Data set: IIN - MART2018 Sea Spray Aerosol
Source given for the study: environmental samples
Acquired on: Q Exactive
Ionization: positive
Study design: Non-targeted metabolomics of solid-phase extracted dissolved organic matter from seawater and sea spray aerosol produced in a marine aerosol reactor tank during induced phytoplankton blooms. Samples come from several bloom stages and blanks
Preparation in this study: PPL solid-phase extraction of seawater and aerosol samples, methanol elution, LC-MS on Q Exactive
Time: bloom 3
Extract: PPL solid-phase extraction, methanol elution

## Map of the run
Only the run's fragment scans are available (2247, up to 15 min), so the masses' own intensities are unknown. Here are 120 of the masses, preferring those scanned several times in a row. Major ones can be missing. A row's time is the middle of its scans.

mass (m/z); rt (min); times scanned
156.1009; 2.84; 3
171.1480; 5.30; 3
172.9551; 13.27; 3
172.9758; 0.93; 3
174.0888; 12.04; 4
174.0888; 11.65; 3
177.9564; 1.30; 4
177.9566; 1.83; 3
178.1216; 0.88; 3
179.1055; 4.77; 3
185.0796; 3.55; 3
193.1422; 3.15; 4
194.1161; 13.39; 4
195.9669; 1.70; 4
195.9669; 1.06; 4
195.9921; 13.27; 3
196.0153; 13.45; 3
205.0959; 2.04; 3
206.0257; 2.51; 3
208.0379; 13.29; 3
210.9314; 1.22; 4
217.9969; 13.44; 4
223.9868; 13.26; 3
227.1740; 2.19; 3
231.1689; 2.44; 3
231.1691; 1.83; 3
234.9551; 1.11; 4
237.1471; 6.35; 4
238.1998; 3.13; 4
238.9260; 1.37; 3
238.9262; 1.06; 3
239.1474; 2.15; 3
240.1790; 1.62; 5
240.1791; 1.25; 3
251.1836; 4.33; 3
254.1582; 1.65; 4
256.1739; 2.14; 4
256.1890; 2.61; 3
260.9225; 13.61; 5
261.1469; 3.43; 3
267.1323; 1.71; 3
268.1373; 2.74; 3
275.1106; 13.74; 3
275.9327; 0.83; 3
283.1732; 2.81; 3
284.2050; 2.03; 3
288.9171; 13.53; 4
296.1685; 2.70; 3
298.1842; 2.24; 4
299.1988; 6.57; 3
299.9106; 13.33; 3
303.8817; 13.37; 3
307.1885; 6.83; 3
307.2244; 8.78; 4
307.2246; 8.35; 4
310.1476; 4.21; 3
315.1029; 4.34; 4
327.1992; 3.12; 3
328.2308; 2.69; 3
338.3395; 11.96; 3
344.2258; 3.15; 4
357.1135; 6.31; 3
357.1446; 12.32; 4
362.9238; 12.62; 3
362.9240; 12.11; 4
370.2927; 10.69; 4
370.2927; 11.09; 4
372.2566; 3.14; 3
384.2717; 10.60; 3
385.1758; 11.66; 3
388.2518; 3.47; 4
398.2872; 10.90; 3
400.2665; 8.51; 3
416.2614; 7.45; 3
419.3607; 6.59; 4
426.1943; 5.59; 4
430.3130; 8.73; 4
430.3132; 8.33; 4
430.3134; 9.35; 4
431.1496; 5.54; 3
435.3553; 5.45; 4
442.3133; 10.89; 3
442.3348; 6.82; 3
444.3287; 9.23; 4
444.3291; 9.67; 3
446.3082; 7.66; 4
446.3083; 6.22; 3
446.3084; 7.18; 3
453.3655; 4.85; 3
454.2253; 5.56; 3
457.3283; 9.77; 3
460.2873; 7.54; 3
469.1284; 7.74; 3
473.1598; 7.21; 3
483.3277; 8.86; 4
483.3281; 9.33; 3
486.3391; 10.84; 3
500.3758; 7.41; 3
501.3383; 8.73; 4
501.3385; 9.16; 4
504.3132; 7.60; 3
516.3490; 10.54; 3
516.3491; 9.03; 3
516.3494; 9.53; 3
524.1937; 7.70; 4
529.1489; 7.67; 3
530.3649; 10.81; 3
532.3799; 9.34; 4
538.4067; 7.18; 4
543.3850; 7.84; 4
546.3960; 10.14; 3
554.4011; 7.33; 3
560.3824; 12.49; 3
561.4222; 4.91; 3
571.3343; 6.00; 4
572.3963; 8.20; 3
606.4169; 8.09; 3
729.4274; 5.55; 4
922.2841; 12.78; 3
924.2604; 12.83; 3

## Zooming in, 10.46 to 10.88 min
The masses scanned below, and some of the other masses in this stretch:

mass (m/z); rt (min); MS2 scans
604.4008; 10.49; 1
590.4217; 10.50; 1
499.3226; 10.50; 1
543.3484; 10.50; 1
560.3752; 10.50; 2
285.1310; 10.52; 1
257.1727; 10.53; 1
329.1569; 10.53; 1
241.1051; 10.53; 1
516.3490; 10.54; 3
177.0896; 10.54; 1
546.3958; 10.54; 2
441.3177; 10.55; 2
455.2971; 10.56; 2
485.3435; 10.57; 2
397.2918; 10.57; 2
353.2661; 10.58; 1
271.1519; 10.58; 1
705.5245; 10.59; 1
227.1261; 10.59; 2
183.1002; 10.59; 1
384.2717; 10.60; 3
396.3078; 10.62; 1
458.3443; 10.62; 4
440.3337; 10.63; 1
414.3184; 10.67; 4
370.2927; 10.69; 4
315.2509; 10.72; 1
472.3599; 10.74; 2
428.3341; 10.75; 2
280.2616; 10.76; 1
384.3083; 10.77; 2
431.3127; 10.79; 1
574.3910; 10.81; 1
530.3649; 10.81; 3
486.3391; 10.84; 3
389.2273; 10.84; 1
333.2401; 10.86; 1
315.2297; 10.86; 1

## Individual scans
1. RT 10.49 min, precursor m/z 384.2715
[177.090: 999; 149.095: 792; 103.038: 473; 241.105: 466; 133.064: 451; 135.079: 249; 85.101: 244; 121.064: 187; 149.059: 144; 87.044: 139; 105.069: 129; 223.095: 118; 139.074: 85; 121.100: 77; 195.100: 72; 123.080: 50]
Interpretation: C21H38NO5+; most likely C21H34O5 as [M+NH4]+. No structure assigned. Confidence 0.90.
Assigned peaks: 85.101 C6H13+ | 87.044 C4H7O2+ | 103.038 C4H7O3+ | 105.069 C8H9+ | 121.064 C8H9O+ | 121.100 C9H13+ | 123.080 C8H11O+ | 133.064 C9H9O+ | 135.079 C9H11O+ | 139.074 C8H11O2+ | 149.059 C9H9O2+ | 149.095 C10H13O+ | 177.090 C11H13O2+ | 195.100 C11H15O3+ | 241.105 C12H17O5+

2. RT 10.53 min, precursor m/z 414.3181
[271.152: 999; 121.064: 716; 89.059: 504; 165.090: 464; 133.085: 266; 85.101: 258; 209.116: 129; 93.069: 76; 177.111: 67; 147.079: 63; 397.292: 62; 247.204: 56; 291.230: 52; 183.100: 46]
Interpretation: C23H44NO5+; most likely C23H40O5 as [M+NH4]+. No structure assigned. Confidence 1.00.
Assigned peaks: 85.101 C6H13+ | 93.069 C7H9+ | 121.064 C8H9O+ | 147.079 C10H11O+ | 165.090 C10H13O2+ | 183.100 C10H15O3+ | 209.116 C12H17O3+ | 271.152 C14H23O5+ | 397.292 C23H41O5+

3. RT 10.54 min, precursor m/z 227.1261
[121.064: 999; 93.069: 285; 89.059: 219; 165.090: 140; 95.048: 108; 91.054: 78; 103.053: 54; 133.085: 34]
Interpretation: Ion formula C12H19O4+; adduct and structure open. Confidence 1.00. Likely class: Phenol ethers. May be an in-source fragment.
Assigned peaks: 89.059 C4H9O2+ | 91.054 C7H7+ | 93.069 C7H9+ | 95.048 C6H7O+ | 103.053 C8H7+ | 121.064 C8H9O+ | 165.090 C10H13O2+

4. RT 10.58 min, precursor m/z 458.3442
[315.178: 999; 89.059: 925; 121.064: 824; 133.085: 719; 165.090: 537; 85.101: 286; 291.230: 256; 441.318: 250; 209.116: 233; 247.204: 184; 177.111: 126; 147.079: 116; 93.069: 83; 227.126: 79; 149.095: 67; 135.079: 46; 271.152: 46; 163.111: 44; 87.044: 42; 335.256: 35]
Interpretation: C25H48NO6+; most likely C25H44O6 as [M+NH4]+. No structure assigned. Confidence 1.00. Likely class: Benzene and substituted derivatives.
Candidates for C25H44O6 [M+NH4]+, with the chance of each: CCCCCCC(C)(C)c1ccc(OCCOCCOCCOCCOCCO)cc1 (28%) | CCCCCCCCCc1ccc(OCCOCCOCCOCCOCCO)cc1 (14%) | none of these (58%)
Assigned peaks: 85.101 C6H13+ | 87.044 C4H7O2+ | 93.069 C7H9+ | 121.064 C8H9O+ | 135.079 C9H11O+ | 147.079 C10H11O+ | 149.095 C10H13O+ | 163.111 C11H15O+ | 165.090 C10H13O2+ | 209.116 C12H17O3+ | 227.126 C12H19O4+ | 247.204 C17H27O+ | 271.152 C14H23O5+ | 315.178 C16H27O6+ | 441.318 C25H45O6+

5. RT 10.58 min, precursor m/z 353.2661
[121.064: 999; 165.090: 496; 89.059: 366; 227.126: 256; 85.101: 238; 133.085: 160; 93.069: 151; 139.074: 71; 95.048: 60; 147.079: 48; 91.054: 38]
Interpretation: C21H37O4+; most likely C21H36O4 as [M+H]+. No structure assigned. Confidence 0.99.
Candidates for C21H36O4 [M+H]+, with the chance of each: 2-[2-[2-(4-nonylphenoxy)ethoxy]ethoxy]ethanol, CCCCCCCCCc1ccc(OCCOCCOCCO)cc1 (20%) | CCCCCCC(C)(C)c1ccc(OCCOCCOCCO)cc1 (7%) | none of these (73%)
Assigned peaks: 85.101 C6H13+ | 93.069 C7H9+ | 95.048 C6H7O+ | 121.064 C8H9O+ | 139.074 C8H11O2+ | 147.079 C10H11O+ | 165.090 C10H13O2+ | 227.126 C12H19O4+

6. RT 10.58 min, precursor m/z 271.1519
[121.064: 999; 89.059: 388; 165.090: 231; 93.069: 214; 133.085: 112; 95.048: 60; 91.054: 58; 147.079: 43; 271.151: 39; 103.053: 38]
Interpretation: Ion formula C14H23O5+; adduct and structure open. Confidence 1.00. Likely class: Phenol ethers.
Assigned peaks: 89.059 C4H9O2+ | 91.054 C7H7+ | 93.069 C7H9+ | 95.048 C6H7O+ | 121.064 C8H9O+ | 133.085 C6H13O3+ | 147.079 C10H11O+ | 165.090 C10H13O2+ | 271.151 C14H23O5+ (precursor)

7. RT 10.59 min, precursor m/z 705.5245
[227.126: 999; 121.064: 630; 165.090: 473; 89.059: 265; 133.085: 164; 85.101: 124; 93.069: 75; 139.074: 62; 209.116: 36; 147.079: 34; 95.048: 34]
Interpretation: Comes out with scan 5, and together they fit one molecule, C21H36O4, as [M+H]+ there and [2M+H]+ here. That would make the ion C42H73O8+.
Assigned peaks: 85.101 C6H13+ | 93.069 C7H9+ | 121.064 C8H9O+ | 139.074 C8H11O2+ | 165.090 C10H13O2+ | 227.126 C12H19O4+

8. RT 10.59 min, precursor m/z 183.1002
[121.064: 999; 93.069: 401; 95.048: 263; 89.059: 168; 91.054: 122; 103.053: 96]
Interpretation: Ion formula C10H15O3+; adduct and structure open. May be an in-source fragment. Confidence 1.00.
Assigned peaks: 89.059 C4H9O2+ | 91.054 C7H7+ | 93.069 C7H9+ | 95.048 C6H7O+ | 103.053 C8H7+ | 121.064 C8H9O+

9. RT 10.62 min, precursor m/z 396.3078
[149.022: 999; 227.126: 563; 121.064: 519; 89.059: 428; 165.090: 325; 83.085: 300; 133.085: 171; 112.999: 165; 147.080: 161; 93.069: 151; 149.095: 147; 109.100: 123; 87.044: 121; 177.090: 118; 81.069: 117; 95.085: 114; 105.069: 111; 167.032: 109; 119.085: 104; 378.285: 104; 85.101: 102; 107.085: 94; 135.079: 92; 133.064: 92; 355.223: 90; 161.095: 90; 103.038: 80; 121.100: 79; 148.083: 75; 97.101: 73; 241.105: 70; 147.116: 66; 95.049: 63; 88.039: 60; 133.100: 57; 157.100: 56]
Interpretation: C23H42NO4+; most likely C23H38O4 as [M+NH4]+. No structure assigned. Confidence 0.85.
Assigned peaks: 81.069 C6H9+ | 83.085 C6H11+ | 85.101 C6H13+ | 87.044 C4H7O2+ | 93.069 C7H9+ | 95.049 C6H7O+ | 95.085 C7H11+ | 97.101 C7H13+ | 103.038 C4H7O3+ | 105.069 C8H9+ | 107.085 C8H11+ | 109.100 C8H13+ | 119.085 C9H11+ | 121.064 C8H9O+ | 121.100 C9H13+ | 133.064 C9H9O+ | 133.100 C10H13+ | 135.079 C9H11O+ | 147.080 C10H11O+ | 147.116 C11H15+ | 149.022 C8H5O3+ | 149.095 C10H13O+ | 157.100 C12H13+ | 161.095 C11H13O+ | 165.090 C10H13O2+ | 167.032 C8H7O4+ | 177.090 C11H13O2+ | 227.126 C12H19O4+

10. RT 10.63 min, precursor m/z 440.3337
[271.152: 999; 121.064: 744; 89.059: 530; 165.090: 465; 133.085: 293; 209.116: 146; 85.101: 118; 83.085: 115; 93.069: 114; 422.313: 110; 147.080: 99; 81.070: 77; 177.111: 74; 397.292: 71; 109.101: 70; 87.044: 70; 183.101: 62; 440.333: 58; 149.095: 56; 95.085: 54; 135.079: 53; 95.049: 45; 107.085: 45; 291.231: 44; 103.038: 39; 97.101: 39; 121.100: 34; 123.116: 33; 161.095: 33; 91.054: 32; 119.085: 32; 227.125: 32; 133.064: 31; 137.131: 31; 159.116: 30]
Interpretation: Best ion formula, uncertain: C25H46NO5+. Confidence 0.79.
Assigned peaks: 81.070 C6H9+ | 83.085 C6H11+ | 85.101 C6H13+ | 87.044 C4H7O2+ | 93.069 C7H9+ | 95.049 C6H7O+ | 95.085 C7H11+ | 107.085 C8H11+ | 109.101 C8H13+ | 121.064 C8H9O+ | 135.079 C9H11O+ | 147.080 C10H11O+ | 149.095 C10H13O+ | 165.090 C10H13O2+ | 183.101 C10H15O3+ | 209.116 C12H17O3+ | 271.152 C14H23O5+ | 397.292 C23H41O5+ | 440.333 C25H46NO5+ (precursor)

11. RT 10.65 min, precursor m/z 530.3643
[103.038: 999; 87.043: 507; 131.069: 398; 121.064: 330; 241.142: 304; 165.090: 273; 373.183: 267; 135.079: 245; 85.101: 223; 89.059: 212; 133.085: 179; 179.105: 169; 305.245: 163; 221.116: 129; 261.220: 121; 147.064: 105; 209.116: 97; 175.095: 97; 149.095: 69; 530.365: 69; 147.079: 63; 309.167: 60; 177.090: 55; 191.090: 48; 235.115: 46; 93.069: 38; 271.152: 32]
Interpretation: C28H52NO8+; most likely C28H48O8 as [M+NH4]+. No structure assigned. Confidence 0.97. Likely class: Benzene and substituted derivatives.
Assigned peaks: 85.101 C6H13+ | 87.043 C4H7O2+ | 103.038 C4H7O3+ | 121.064 C8H9O+ | 131.069 C6H11O3+ | 135.079 C9H11O+ | 147.064 C6H11O4+ | 147.079 C10H11O+ | 149.095 C10H13O+ | 165.090 C10H13O2+ | 175.095 C8H15O4+ | 177.090 C11H13O2+ | 179.105 C11H15O2+ | 191.090 C8H15O5+ | 209.116 C12H17O3+ | 221.116 C13H17O3+ | 235.115 C10H19O6+ | 241.142 C13H21O4+ | 261.220 C18H29O+ | 305.245 C20H33O2+ | 373.183 C18H29O8+ | 530.365 C28H52NO8+ (precursor)

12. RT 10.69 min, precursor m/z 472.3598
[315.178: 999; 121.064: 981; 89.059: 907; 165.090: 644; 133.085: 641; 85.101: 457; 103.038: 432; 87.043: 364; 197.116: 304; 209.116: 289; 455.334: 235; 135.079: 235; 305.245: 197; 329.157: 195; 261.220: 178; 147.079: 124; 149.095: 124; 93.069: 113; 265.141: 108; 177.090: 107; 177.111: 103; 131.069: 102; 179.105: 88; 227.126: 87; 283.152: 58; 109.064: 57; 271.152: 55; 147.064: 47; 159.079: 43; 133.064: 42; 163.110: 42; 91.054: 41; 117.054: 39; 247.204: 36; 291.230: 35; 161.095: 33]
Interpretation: Ion formula C26H50NO6+; adduct and structure open. Confidence 1.00.
Assigned peaks: 85.101 C6H13+ | 87.043 C4H7O2+ | 91.054 C7H7+ | 93.069 C7H9+ | 103.038 C4H7O3+ | 109.064 C7H9O+ | 121.064 C8H9O+ | 131.069 C6H11O3+ | 133.064 C9H9O+ | 135.079 C9H11O+ | 147.064 C6H11O4+ | 147.079 C10H11O+ | 149.095 C10H13O+ | 159.079 C11H11O+ | 163.110 C11H15O+ | 165.090 C10H13O2+ | 177.090 C11H13O2+ | 179.105 C11H15O2+ | 197.116 C11H17O3+ | 209.116 C12H17O3+ | 227.126 C12H19O4+ | 271.152 C14H23O5+ | 315.178 C16H27O6+ | 455.334 C26H47O6+

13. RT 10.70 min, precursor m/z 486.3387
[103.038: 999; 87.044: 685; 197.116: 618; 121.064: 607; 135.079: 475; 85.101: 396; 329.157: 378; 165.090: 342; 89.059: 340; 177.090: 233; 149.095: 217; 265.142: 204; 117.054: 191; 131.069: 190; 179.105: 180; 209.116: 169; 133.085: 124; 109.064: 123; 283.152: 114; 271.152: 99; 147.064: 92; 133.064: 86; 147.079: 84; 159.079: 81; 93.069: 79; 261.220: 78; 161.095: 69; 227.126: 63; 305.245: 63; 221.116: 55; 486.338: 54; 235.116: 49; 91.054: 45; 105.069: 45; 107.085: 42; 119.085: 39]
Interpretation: C26H48NO7+; most likely C26H44O7 as [M+NH4]+. No structure assigned. Confidence 0.77.
Assigned peaks: 85.101 C6H13+ | 87.044 C4H7O2+ | 91.054 C7H7+ | 93.069 C7H9+ | 103.038 C4H7O3+ | 105.069 C8H9+ | 107.085 C8H11+ | 109.064 C7H9O+ | 117.054 C5H9O3+ | 121.064 C8H9O+ | 131.069 C6H11O3+ | 133.064 C9H9O+ | 135.079 C9H11O+ | 147.064 C6H11O4+ | 147.079 C10H11O+ | 149.095 C10H13O+ | 159.079 C11H11O+ | 161.095 C11H13O+ | 165.090 C10H13O2+ | 177.090 C11H13O2+ | 179.105 C11H15O2+ | 197.116 C11H17O3+ | 209.116 C12H17O3+ | 221.116 C13H17O3+ | 227.126 C12H19O4+ | 235.116 C10H19O6+ | 261.220 C18H29O+ | 265.142 C15H21O4+ | 271.152 C14H23O5+ | 283.152 C15H23O5+ | 305.245 C20H33O2+ | 329.157 C16H25O7+ | 486.338 C26H48NO7+ (precursor)

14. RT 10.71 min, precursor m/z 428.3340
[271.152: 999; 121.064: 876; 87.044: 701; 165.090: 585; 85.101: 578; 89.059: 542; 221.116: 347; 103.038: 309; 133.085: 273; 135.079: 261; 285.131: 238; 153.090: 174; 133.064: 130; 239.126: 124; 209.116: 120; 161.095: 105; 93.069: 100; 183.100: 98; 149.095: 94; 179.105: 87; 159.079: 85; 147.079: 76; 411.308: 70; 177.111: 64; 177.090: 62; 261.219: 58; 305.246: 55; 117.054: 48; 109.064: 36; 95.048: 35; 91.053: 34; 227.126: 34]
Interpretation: C24H46NO5+; most likely C24H42O5 as [M+NH4]+. No structure assigned. Confidence 0.99.
Candidates for C24H42O5 [M+NH4]+, with the chance of each: CCCCCCCCCCc1ccc(OCCOCCOCCOCCO)cc1 (in silico) (12%) | none of these (88%)
Assigned peaks: 85.101 C6H13+ | 87.044 C4H7O2+ | 93.069 C7H9+ | 103.038 C4H7O3+ | 117.054 C5H9O3+ | 121.064 C8H9O+ | 133.064 C9H9O+ | 135.079 C9H11O+ | 147.079 C10H11O+ | 149.095 C10H13O+ | 153.090 C9H13O2+ | 159.079 C11H11O+ | 161.095 C11H13O+ | 165.090 C10H13O2+ | 177.090 C11H13O2+ | 179.105 C11H15O2+ | 183.100 C10H15O3+ | 209.116 C12H17O3+ | 221.116 C13H17O3+ | 271.152 C14H23O5+ | 411.308 C24H43O5+

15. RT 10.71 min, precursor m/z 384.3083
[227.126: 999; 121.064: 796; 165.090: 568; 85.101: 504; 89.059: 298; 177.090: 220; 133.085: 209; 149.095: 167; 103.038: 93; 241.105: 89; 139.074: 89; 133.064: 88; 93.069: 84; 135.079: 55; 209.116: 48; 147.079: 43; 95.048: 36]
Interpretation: C22H42NO4+; most likely C22H38O4 as [M+NH4]+. No structure assigned. Confidence 0.93.
Candidates for C22H38O4 [M+NH4]+, with the chance of each: 2-[2-(2-decoxyethoxy)ethoxy]ethoxybenzene, CCCCCCCCCCOCCOCCOCCOc1ccccc1 (11%) | none of these (89%)
Assigned peaks: 85.101 C6H13+ | 93.069 C7H9+ | 103.038 C4H7O3+ | 121.064 C8H9O+ | 133.064 C9H9O+ | 135.079 C9H11O+ | 139.074 C8H11O2+ | 147.079 C10H11O+ | 149.095 C10H13O+ | 165.090 C10H13O2+ | 177.090 C11H13O2+ | 209.116 C12H17O3+ | 227.126 C12H19O4+

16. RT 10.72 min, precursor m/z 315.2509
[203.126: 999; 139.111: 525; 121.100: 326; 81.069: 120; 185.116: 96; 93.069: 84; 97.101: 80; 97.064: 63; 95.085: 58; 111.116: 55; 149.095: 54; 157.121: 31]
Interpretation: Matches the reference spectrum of Dibutyl sebacate. Formula C18H34O4, ion [M+H]+, structure CCCCOC(=O)CCCCCCCCC(=O)OCCCC. Regioisomers cannot be ruled out by MS2.
Assigned peaks: 81.069 C6H9+ | 93.069 C7H9+ | 95.085 C7H11+ | 97.064 C6H9O+ | 97.101 C7H13+ | 111.116 C8H15+ | 121.100 C9H13+ | 139.111 C9H15O+ | 149.095 C10H13O+ | 157.121 C9H17O2+ from *CCCCC(=O)OCCCC | 185.116 C10H17O3+ | 203.126 C10H19O4+

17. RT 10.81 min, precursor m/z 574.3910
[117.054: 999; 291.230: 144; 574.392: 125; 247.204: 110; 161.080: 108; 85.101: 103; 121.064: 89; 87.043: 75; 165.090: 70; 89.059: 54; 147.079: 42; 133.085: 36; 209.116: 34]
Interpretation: [M+NH4]+ of C30H52O9; a weak lead is CCCCCCCCCc1ccc(OCCOCCOCCOCCOCCOCCOCC(=O)OC)cc1 or something close to it. Confidence 0.53. Likely class: Phenol ethers.
Candidates for C30H52O9 [M+NH4]+, with the chance of each: CCCCCCCCCc1ccc(OCCOCCOCCOCCOCCOCCOCC(=O)OC)cc1 (41%) | CCCCCCCCCc1ccc(OCCOCCOCCOCCOCCOCCOCCC(=O)O)cc1 (19%) | none of these (40%)
Assigned peaks: 85.101 C6H13+ | 87.043 C4H7O2+ | 89.059 C4H9O2+ | 117.054 C5H9O3+ | 121.064 C8H9O+ | 147.079 C10H11O+ | 161.080 C7H13O4+ | 165.090 C10H13O2+ | 247.204 C17H27O+ | 291.230 C19H31O2+ | 574.392 C30H56NO9+ (precursor)

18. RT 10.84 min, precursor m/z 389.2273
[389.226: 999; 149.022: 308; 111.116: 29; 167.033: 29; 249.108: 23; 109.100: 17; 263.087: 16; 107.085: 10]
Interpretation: C21H34NaO5+; most likely C21H34O5 as [M+Na]+. No structure assigned. Another ion of the same compound would help confirm this. Confidence 0.80.
Assigned peaks: 109.100 C8H13+ | 111.116 C8H15+ | 149.022 C8H5O3+ | 167.033 C8H7O4+ | 249.108 C12H18NaO4+ | 263.087 C12H16NaO5+ | 389.226 C21H34NaO5+ (precursor)

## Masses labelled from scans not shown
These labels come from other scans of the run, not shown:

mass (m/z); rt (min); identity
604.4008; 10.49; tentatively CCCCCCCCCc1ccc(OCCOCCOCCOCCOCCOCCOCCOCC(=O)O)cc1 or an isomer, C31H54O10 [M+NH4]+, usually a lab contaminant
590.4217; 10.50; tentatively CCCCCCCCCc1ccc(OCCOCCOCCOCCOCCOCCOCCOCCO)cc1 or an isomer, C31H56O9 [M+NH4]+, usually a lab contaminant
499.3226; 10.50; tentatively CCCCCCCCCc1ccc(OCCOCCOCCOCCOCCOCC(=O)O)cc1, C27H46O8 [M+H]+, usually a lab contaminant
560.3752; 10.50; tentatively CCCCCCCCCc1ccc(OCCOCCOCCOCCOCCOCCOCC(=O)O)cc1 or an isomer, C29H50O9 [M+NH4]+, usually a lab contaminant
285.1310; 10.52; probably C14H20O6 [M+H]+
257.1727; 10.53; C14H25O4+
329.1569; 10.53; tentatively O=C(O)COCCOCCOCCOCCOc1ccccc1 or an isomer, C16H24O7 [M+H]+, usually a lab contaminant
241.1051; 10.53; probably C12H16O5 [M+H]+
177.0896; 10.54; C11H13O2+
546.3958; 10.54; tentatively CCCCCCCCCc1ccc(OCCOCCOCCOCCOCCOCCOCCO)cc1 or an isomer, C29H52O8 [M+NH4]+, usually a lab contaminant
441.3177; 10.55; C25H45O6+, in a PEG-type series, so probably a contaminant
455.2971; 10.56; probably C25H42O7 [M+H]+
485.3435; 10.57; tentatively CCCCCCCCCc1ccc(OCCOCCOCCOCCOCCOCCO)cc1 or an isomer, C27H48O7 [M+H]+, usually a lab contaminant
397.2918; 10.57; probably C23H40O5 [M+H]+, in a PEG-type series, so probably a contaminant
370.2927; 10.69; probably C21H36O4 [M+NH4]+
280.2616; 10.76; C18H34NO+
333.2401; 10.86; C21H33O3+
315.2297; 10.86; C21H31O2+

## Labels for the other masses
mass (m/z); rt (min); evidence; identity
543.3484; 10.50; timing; probably [M+H]+ of the molecule that gives 560.3752 (C29H50O9), usually a lab contaminant
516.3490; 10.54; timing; probably [M+NH4]+ of the molecule that gives 499.3226 (tentatively CCCCCCCCCc1ccc(OCCOCCOCCOCCOCCOCC(=O)O)cc1), usually a lab contaminant
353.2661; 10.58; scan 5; probably C21H36O4 [M+H]+, in a PEG-type series, so probably a contaminant
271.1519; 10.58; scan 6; C14H23O5+
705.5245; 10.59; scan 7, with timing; probably [2M+H]+ of the molecule that gives 353.2661 (C21H36O4), in a PEG-type series, so probably a contaminant
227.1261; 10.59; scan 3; C12H19O4+
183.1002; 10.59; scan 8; C10H15O3+
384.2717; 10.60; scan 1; probably C21H34O5 [M+NH4]+
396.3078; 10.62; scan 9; probably C23H38O4 [M+NH4]+
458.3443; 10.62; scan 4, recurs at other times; probably C25H44O6 [M+NH4]+ (perhaps background, or a peak's tail)
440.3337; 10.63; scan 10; tentatively C25H46NO5+
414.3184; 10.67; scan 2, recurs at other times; probably C23H40O5 [M+NH4]+ (perhaps background, or a peak's tail)
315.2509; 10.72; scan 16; putatively Dibutyl sebacate, C18H34O4 [M+H]+, usually a lab contaminant
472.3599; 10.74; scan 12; C26H50NO6+
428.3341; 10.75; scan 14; probably C24H42O5 [M+NH4]+
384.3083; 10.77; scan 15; probably C22H38O4 [M+NH4]+
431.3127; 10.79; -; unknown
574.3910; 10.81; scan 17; tentatively CCCCCCCCCc1ccc(OCCOCCOCCOCCOCCOCCOCC(=O)OC)cc1 or an isomer, C30H52O9 [M+NH4]+, usually a lab contaminant
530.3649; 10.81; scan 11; probably C28H48O8 [M+NH4]+, in a PEG-type series, so probably a contaminant
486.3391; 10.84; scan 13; probably C26H44O7 [M+NH4]+, in a PEG-type series, so probably a contaminant
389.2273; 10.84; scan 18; probably C21H34O5 [M+Na]+

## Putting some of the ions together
- At 10.50 min, 2 masses probably come from one molecule, tentatively CCCCCCCCCc1ccc(OCCOCCOCCOCCOCCOCC(=O)O)cc1 (C27H46O8), usually a lab contaminant: 499.3226 [M+H]+ and 516.3490 [M+NH4]+.
- At 10.50 min, 2 masses probably come from one molecule, tentatively CCCCCCCCCc1ccc(OCCOCCOCCOCCOCCOCCOCC(=O)O)cc1 or an isomer (C29H50O9), usually a lab contaminant: 560.3752 [M+NH4]+ and 543.3484 [M+H]+.
- At 10.58 min, 2 masses probably come from one molecule, C21H36O4, in a PEG-type series, so probably a contaminant: 353.2661 [M+H]+ and 705.5245 [2M+H]+.